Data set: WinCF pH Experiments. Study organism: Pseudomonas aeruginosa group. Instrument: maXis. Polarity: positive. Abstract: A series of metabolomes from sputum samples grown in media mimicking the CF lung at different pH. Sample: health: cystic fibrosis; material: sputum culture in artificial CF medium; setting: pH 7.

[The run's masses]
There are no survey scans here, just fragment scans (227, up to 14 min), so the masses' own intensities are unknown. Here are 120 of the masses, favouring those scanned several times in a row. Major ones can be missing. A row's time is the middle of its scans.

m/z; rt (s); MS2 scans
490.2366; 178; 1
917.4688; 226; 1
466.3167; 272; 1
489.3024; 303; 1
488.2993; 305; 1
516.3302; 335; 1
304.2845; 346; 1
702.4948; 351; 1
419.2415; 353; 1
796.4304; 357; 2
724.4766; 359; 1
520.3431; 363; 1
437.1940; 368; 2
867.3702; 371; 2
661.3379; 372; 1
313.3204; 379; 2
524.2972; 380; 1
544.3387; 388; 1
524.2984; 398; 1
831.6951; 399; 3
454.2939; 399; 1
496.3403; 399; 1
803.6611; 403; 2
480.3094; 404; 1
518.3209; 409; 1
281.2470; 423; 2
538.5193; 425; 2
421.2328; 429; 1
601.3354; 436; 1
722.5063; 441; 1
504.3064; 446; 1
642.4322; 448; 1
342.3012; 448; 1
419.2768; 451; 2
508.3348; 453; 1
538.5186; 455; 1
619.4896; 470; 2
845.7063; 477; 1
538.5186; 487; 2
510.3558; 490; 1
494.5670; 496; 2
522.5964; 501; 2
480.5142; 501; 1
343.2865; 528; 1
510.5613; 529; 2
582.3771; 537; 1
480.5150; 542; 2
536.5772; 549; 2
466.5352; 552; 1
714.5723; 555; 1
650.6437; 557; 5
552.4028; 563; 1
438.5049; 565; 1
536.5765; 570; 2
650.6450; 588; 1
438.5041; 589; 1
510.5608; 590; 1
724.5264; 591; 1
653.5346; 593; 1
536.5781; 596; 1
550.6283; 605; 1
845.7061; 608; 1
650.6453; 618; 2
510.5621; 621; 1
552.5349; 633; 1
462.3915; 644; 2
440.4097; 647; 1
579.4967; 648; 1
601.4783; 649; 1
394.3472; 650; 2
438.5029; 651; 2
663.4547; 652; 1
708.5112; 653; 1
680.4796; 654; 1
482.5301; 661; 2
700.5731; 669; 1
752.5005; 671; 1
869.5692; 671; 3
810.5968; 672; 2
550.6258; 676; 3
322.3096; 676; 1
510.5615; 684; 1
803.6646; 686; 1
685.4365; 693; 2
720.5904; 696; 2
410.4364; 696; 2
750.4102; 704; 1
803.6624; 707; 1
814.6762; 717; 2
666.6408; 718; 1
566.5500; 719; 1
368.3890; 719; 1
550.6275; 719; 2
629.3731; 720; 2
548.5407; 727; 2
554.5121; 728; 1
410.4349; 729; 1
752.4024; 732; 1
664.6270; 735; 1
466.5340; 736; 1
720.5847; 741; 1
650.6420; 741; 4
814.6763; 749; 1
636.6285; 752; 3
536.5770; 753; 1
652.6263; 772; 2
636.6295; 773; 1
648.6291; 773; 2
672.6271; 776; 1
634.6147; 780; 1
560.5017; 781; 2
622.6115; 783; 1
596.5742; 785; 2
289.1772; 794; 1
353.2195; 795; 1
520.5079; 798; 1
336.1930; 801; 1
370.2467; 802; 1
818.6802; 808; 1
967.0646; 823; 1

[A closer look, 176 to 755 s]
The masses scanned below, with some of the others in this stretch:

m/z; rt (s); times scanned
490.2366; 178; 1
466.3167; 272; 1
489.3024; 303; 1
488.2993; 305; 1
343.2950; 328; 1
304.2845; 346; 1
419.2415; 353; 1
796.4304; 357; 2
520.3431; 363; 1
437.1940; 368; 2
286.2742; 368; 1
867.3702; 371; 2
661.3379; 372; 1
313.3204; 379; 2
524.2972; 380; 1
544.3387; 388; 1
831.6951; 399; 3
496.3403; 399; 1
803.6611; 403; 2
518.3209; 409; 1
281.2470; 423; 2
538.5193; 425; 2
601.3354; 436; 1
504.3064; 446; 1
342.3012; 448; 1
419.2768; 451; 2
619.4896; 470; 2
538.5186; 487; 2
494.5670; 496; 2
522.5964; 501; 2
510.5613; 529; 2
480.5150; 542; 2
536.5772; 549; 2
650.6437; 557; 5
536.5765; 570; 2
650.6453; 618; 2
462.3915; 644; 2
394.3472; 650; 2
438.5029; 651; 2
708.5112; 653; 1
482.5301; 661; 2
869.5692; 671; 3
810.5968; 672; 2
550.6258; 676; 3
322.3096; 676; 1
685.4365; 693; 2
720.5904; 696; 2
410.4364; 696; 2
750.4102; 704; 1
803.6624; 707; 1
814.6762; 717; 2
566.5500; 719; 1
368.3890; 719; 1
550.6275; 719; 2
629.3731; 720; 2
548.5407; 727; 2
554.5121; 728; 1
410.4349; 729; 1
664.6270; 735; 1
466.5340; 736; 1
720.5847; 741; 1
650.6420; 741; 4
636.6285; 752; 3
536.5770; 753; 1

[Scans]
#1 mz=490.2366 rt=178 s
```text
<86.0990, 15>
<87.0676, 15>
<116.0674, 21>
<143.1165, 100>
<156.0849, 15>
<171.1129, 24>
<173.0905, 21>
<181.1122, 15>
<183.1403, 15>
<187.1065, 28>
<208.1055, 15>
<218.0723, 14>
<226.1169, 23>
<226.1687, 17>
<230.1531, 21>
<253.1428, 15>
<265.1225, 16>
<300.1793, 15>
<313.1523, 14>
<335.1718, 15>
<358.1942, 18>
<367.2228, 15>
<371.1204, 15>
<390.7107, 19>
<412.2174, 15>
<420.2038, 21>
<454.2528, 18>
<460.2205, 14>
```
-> Neutral losses: C5H8O4 to 358.1942. Formula: undetermined. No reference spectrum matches.

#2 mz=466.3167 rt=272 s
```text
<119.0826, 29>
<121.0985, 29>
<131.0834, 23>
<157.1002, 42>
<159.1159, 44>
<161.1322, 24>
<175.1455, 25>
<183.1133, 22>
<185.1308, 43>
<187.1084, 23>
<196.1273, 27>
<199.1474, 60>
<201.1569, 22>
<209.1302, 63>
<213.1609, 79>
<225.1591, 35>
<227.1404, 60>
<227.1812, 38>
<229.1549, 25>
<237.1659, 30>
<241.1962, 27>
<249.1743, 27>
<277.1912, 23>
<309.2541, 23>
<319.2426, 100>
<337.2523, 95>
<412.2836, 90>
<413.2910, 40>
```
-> Composition C26H44NO6+; not identified further. A better scan would help confirm this.

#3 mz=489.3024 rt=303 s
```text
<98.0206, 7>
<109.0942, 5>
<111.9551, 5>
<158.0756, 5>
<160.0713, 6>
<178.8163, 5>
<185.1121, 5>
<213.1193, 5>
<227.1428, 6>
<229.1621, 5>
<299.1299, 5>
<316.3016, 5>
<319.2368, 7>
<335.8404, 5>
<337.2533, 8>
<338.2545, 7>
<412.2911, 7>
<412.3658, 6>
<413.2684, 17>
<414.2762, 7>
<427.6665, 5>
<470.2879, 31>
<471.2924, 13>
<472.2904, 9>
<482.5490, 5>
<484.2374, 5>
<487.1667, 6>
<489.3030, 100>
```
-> Best ion formula, uncertain: C26H43NNaO6+. What was isolated is the M+1 isotope of that ion.

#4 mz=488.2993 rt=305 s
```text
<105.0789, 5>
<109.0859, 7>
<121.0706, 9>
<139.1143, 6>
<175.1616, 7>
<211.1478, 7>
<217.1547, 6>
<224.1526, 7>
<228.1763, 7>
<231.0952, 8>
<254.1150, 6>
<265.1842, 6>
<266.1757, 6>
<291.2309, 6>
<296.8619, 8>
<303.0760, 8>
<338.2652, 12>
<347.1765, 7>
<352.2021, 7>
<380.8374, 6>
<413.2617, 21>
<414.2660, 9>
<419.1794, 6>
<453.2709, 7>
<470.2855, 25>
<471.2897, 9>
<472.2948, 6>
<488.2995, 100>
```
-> Best ion formula, uncertain: C26H43NNaO6+.

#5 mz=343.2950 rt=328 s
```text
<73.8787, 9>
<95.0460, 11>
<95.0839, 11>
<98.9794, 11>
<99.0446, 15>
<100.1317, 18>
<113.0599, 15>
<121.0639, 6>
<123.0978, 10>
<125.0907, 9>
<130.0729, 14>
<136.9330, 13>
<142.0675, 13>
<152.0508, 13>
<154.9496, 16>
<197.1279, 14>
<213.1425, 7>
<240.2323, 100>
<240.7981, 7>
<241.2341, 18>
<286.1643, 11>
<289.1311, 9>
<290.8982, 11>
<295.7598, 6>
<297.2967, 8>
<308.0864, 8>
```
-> Composition C19H39N2O3+; not identified further.

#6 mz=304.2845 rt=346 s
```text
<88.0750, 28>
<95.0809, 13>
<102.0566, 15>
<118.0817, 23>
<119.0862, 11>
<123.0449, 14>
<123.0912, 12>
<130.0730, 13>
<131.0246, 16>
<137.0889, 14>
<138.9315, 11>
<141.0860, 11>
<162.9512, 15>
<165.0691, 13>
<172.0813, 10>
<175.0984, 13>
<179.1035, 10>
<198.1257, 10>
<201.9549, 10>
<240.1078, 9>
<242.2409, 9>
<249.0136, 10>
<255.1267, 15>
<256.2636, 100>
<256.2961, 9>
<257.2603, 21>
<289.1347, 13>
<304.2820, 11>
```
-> Best ion formula, uncertain: C17H38NO3+. Much of the strong signal is not assigned to this ion.

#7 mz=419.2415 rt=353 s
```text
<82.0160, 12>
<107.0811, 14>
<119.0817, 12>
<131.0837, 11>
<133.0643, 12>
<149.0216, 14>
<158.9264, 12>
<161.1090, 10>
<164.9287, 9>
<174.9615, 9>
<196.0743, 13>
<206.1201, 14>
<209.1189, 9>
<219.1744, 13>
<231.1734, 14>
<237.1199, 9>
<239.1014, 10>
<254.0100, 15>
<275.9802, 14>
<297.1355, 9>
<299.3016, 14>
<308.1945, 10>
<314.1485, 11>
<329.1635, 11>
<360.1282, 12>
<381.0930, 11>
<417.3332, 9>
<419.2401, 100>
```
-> Best ion formula, uncertain: C22H36NaO6+. Another ion of the same compound would help confirm this.

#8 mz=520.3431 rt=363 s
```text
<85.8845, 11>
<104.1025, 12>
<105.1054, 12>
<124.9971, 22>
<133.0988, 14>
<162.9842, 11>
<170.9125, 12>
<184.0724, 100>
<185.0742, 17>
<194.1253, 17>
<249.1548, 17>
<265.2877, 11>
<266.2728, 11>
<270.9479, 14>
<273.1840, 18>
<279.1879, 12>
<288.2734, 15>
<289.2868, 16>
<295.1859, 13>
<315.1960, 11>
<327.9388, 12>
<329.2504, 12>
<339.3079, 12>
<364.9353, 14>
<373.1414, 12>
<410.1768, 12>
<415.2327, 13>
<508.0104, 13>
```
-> Best ion formula, uncertain: C26H51NO7P+. A better scan would help confirm this.

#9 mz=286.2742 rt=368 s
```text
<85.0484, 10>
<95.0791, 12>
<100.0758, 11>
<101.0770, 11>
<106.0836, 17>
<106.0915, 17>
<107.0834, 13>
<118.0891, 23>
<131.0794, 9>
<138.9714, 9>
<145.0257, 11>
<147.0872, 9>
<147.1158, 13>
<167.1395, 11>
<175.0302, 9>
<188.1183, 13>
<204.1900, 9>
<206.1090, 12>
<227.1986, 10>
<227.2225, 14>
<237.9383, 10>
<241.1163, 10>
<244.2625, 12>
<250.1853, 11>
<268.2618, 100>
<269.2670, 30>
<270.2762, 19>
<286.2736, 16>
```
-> C17H36NO2+; most likely C17H35NO2 as [M+H]+. No structure assigned. Much of the strong signal is not assigned to this ion.

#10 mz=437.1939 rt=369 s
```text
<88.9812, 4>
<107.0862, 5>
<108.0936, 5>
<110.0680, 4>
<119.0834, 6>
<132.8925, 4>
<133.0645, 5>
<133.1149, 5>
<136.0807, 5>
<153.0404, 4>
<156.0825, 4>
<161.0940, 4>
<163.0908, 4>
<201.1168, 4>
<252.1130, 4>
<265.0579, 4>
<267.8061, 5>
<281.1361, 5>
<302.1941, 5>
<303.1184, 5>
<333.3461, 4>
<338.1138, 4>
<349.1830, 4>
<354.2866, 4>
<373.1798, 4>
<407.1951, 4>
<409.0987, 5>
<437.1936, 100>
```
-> Best ion formula, uncertain: C24H30NaO6+. A better scan would help confirm this.

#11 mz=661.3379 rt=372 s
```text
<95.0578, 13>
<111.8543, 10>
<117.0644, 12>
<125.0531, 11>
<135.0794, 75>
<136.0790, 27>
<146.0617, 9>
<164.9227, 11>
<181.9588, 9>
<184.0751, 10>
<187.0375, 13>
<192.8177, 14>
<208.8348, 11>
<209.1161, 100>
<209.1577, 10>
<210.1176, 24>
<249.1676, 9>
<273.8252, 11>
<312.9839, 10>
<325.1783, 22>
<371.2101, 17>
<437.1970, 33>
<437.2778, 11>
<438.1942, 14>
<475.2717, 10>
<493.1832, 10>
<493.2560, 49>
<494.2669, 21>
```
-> Best ion formula, uncertain: C39H49O9+. (p = 0.74). Likely class: Benzene and substituted derivatives.
Fragment ions: 135.0794: C9H11O+; 209.1161: C12H17O3+; 325.1783: C21H25O3+; 437.1970: C26H29O6+; 493.1832: C28H29O8+ (loss of C11H20O); 493.2560: C30H37O6+ (loss of C9H12O3); 494.2669: C30H38O6+•
Ranked candidates for C39H48O9 [M+H]+: COC(O)COc1ccc(C(C)(C)c2ccc(OCC(O)COc3ccc(C(C)(C)c4ccc(OCC(O)OC)cc4)cc3)cc2)cc1 (0.20); CC(C)(c1ccc(OCC(O)CO)cc1)c1ccc(OCC(O)COc2ccc(C(C)(C)c3ccc(OCC(O)CO)cc3)cc2)cc1 (0.18); other (0.62)

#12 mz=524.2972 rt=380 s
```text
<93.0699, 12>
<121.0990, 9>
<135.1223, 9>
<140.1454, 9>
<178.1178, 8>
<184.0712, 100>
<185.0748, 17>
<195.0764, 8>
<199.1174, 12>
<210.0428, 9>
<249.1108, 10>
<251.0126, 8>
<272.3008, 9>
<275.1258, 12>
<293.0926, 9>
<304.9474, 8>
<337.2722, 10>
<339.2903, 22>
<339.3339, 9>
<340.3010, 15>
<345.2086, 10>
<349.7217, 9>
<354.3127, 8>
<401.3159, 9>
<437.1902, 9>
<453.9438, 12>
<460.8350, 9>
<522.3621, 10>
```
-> Best ion formula, uncertain: C24H47NO9P+.

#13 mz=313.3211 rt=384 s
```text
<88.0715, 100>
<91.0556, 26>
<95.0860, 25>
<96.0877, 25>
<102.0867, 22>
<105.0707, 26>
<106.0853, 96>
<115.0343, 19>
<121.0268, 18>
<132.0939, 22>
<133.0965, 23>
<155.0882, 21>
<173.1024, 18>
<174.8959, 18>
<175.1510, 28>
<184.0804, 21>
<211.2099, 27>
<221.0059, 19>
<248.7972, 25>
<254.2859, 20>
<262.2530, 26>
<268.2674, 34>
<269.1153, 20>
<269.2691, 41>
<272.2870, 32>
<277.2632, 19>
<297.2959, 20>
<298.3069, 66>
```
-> By mass alone: 106.0853 C4H12NO2+, 105.0707 C8H9+, 95.0860 C7H11+. Formula: undetermined. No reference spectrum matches.

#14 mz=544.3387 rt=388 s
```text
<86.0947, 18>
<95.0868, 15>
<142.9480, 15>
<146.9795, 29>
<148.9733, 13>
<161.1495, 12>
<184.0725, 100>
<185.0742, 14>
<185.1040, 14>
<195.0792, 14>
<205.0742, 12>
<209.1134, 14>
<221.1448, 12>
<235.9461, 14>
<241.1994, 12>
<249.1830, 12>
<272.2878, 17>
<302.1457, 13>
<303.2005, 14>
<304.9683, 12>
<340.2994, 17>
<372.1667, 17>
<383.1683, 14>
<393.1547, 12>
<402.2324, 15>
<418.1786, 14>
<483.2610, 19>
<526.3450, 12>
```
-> Composition C26H52NNaO7P+; not identified further. A better scan would help confirm this.

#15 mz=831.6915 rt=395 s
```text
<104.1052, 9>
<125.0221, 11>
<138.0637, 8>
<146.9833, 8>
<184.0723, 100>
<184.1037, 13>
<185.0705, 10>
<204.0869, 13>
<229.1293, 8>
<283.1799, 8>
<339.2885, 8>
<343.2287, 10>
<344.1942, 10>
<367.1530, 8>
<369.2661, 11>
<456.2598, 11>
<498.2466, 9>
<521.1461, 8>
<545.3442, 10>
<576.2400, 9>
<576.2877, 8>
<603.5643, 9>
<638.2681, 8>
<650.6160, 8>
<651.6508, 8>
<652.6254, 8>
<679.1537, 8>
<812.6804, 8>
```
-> Likely the lipid SM 42:1;O3 (C47H95N2O7P, [M+H]+). A better scan would help confirm this. (p = 0.70).
Fragment ions: 146.9833: C4H4O4P+; 185.0705: C11H9N2O+; 339.2885: C21H39O3+; 652.6254: C41H82NO4+ (loss of C6H14NO3P)

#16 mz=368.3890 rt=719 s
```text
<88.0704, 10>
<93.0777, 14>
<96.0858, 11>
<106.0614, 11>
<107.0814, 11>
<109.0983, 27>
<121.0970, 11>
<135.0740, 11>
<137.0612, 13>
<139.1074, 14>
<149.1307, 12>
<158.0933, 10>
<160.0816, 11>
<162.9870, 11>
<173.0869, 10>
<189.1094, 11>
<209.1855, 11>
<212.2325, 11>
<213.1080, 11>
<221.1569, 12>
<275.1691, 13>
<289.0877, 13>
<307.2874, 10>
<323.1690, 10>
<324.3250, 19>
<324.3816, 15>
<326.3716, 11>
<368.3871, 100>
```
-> Best ion formula, uncertain: C24H50NO+. A better scan would help confirm this. Much of the strong signal is not assigned to this ion.

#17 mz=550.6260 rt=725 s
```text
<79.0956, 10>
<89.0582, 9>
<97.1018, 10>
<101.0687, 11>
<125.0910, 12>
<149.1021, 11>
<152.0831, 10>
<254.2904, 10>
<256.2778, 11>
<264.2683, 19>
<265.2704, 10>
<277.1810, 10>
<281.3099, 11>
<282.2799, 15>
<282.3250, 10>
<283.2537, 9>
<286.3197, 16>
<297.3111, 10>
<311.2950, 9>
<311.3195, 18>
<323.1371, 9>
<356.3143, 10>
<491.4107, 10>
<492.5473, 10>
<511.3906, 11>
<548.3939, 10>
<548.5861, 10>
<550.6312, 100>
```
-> Best ion formula, uncertain: C38H80N+. A better scan would help confirm this.

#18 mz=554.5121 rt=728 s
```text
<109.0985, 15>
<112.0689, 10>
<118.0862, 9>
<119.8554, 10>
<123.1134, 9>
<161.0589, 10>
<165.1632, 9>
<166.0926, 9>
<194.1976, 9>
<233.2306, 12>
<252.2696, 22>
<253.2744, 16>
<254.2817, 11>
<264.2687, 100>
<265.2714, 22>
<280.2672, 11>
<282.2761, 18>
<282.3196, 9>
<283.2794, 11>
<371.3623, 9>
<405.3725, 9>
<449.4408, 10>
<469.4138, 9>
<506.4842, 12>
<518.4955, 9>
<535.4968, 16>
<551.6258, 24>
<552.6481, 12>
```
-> Likely the lipid Cer 34:1;O3 (C34H67NO4, [M+H]+).

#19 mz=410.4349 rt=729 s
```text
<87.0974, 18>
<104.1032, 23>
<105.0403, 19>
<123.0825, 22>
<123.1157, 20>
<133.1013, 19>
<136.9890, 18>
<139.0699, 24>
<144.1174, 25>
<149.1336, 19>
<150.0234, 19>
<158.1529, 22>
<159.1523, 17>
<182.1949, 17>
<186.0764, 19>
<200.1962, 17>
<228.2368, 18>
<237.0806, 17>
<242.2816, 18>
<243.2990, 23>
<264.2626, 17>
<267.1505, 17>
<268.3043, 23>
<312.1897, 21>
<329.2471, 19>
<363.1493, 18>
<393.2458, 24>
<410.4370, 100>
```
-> Best ion formula, uncertain: C27H56NO+. A better scan would help confirm this. Much of the strong signal is not assigned to this ion.

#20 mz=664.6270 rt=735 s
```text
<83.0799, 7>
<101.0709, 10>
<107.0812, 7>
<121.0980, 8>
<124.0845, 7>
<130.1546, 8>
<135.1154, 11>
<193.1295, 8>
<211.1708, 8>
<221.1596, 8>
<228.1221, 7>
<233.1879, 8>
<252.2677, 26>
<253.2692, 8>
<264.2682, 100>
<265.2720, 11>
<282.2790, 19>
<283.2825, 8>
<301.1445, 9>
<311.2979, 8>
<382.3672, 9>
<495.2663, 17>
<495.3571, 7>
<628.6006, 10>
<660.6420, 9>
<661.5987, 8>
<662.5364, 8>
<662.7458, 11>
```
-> A weak lead: Cer 42:2;O3, C42H81NO4, [M+H]+. A better scan would help confirm this. (p = 0.69).
Fragment ions: 228.1221: C11H18NO4+; 252.2677: C17H34N+; 264.2682: C18H34N+; 282.2790: C18H36NO+; 382.3672: C24H48NO2+; 628.6006: C42H78NO2+ (loss of 2 H2O)

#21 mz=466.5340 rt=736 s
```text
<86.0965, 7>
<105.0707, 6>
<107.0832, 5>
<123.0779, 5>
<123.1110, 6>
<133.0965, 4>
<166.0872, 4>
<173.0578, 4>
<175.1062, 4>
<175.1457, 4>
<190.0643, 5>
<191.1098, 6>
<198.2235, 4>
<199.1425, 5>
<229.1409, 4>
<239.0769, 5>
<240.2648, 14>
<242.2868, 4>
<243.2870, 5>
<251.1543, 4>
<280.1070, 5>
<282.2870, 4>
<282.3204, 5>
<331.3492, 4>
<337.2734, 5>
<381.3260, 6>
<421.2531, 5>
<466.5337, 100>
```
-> Best ion formula, uncertain: C32H68N+. A better scan would help confirm this.

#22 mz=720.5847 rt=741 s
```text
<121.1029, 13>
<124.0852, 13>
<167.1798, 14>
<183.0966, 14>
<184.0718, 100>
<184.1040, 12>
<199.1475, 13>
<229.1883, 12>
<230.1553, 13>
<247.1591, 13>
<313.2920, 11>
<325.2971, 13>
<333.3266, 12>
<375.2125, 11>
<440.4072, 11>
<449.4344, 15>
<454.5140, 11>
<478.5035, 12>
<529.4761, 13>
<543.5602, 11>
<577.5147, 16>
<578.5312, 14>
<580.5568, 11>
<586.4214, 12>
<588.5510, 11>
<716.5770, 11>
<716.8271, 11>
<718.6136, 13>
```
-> A weak lead: PC O-32:0, C40H82NO7P, [M+H]+. A better scan would help confirm this. (p = 0.68).
Fragment ions: 167.1798: C12H23+; 199.1475: C15H19+; 440.4072: C27H54NO3+; 449.4344: C30H57O2+; 529.4761: C32H66O3P+ (loss of C8H17NO4); 577.5147: C37H69O4+; 588.5510: C35H75NO3P+ (loss of C5H8O4)

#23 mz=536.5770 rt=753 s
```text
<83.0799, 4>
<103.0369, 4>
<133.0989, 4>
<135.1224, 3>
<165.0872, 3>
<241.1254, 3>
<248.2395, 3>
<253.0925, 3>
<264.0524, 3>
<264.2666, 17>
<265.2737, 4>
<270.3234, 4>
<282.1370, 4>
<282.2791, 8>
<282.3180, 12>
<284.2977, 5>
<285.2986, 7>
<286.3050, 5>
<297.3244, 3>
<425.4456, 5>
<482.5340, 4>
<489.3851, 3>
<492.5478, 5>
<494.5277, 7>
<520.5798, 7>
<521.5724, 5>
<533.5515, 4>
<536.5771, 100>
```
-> Best ion formula, uncertain: C36H74NO+.

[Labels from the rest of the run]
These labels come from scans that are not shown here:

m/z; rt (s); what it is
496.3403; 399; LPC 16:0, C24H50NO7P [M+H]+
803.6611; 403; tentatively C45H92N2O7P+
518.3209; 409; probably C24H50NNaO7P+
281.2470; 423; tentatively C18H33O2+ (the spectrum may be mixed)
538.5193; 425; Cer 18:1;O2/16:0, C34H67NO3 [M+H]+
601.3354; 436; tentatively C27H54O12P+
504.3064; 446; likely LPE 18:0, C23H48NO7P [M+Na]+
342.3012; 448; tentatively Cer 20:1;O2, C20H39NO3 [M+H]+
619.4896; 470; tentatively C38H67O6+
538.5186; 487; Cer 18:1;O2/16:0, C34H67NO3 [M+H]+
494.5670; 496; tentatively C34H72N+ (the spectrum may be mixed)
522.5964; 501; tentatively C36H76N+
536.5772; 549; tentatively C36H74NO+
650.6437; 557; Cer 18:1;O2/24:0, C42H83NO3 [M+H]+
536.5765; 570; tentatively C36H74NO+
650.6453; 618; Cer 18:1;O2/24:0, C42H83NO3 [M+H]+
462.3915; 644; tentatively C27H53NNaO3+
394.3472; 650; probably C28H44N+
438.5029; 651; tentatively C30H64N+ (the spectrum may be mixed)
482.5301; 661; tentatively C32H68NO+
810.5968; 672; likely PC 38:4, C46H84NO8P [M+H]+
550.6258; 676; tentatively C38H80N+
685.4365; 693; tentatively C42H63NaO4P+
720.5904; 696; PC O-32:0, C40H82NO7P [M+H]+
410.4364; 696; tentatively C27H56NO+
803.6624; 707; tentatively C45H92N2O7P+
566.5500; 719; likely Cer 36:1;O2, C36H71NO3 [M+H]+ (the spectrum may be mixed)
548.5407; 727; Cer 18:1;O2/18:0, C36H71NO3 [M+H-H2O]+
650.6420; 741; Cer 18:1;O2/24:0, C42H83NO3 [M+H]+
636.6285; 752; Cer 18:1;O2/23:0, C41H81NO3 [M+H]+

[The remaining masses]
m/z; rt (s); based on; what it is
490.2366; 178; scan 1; unknown
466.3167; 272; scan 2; probably C26H44NO6+
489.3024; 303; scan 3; perhaps an isotope peak of C26H43NNaO6+
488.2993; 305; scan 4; tentatively C26H43NNaO6+
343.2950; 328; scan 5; probably C19H39N2O3+
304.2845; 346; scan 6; tentatively C17H38NO3+ (the spectrum may be mixed)
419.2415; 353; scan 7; tentatively C22H36NaO6+
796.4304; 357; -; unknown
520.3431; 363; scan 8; tentatively C26H51NO7P+
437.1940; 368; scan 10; tentatively C24H30NaO6+
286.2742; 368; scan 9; probably C17H35NO2 [M+H]+ (the spectrum may be mixed)
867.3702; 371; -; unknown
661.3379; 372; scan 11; tentatively C39H49O9+
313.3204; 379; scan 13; unknown
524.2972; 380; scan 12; tentatively C24H47NO9P+
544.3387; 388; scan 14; probably C26H52NNaO7P+
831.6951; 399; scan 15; likely SM 42:1;O3, C47H95N2O7P [M+H]+
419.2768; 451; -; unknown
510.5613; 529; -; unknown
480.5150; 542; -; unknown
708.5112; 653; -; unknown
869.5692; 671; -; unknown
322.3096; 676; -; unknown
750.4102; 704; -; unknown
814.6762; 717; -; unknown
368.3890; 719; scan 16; tentatively C24H50NO+ (the spectrum may be mixed)
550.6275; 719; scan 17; tentatively C38H80N+
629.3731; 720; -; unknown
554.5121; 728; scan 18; likely Cer 34:1;O3, C34H67NO4 [M+H]+
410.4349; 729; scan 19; tentatively C27H56NO+ (the spectrum may be mixed)
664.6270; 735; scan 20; tentatively Cer 42:2;O3, C42H81NO4 [M+H]+
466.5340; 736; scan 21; tentatively C32H68N+
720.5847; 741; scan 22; tentatively PC O-32:0, C40H82NO7P [M+H]+
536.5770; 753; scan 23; tentatively C36H74NO+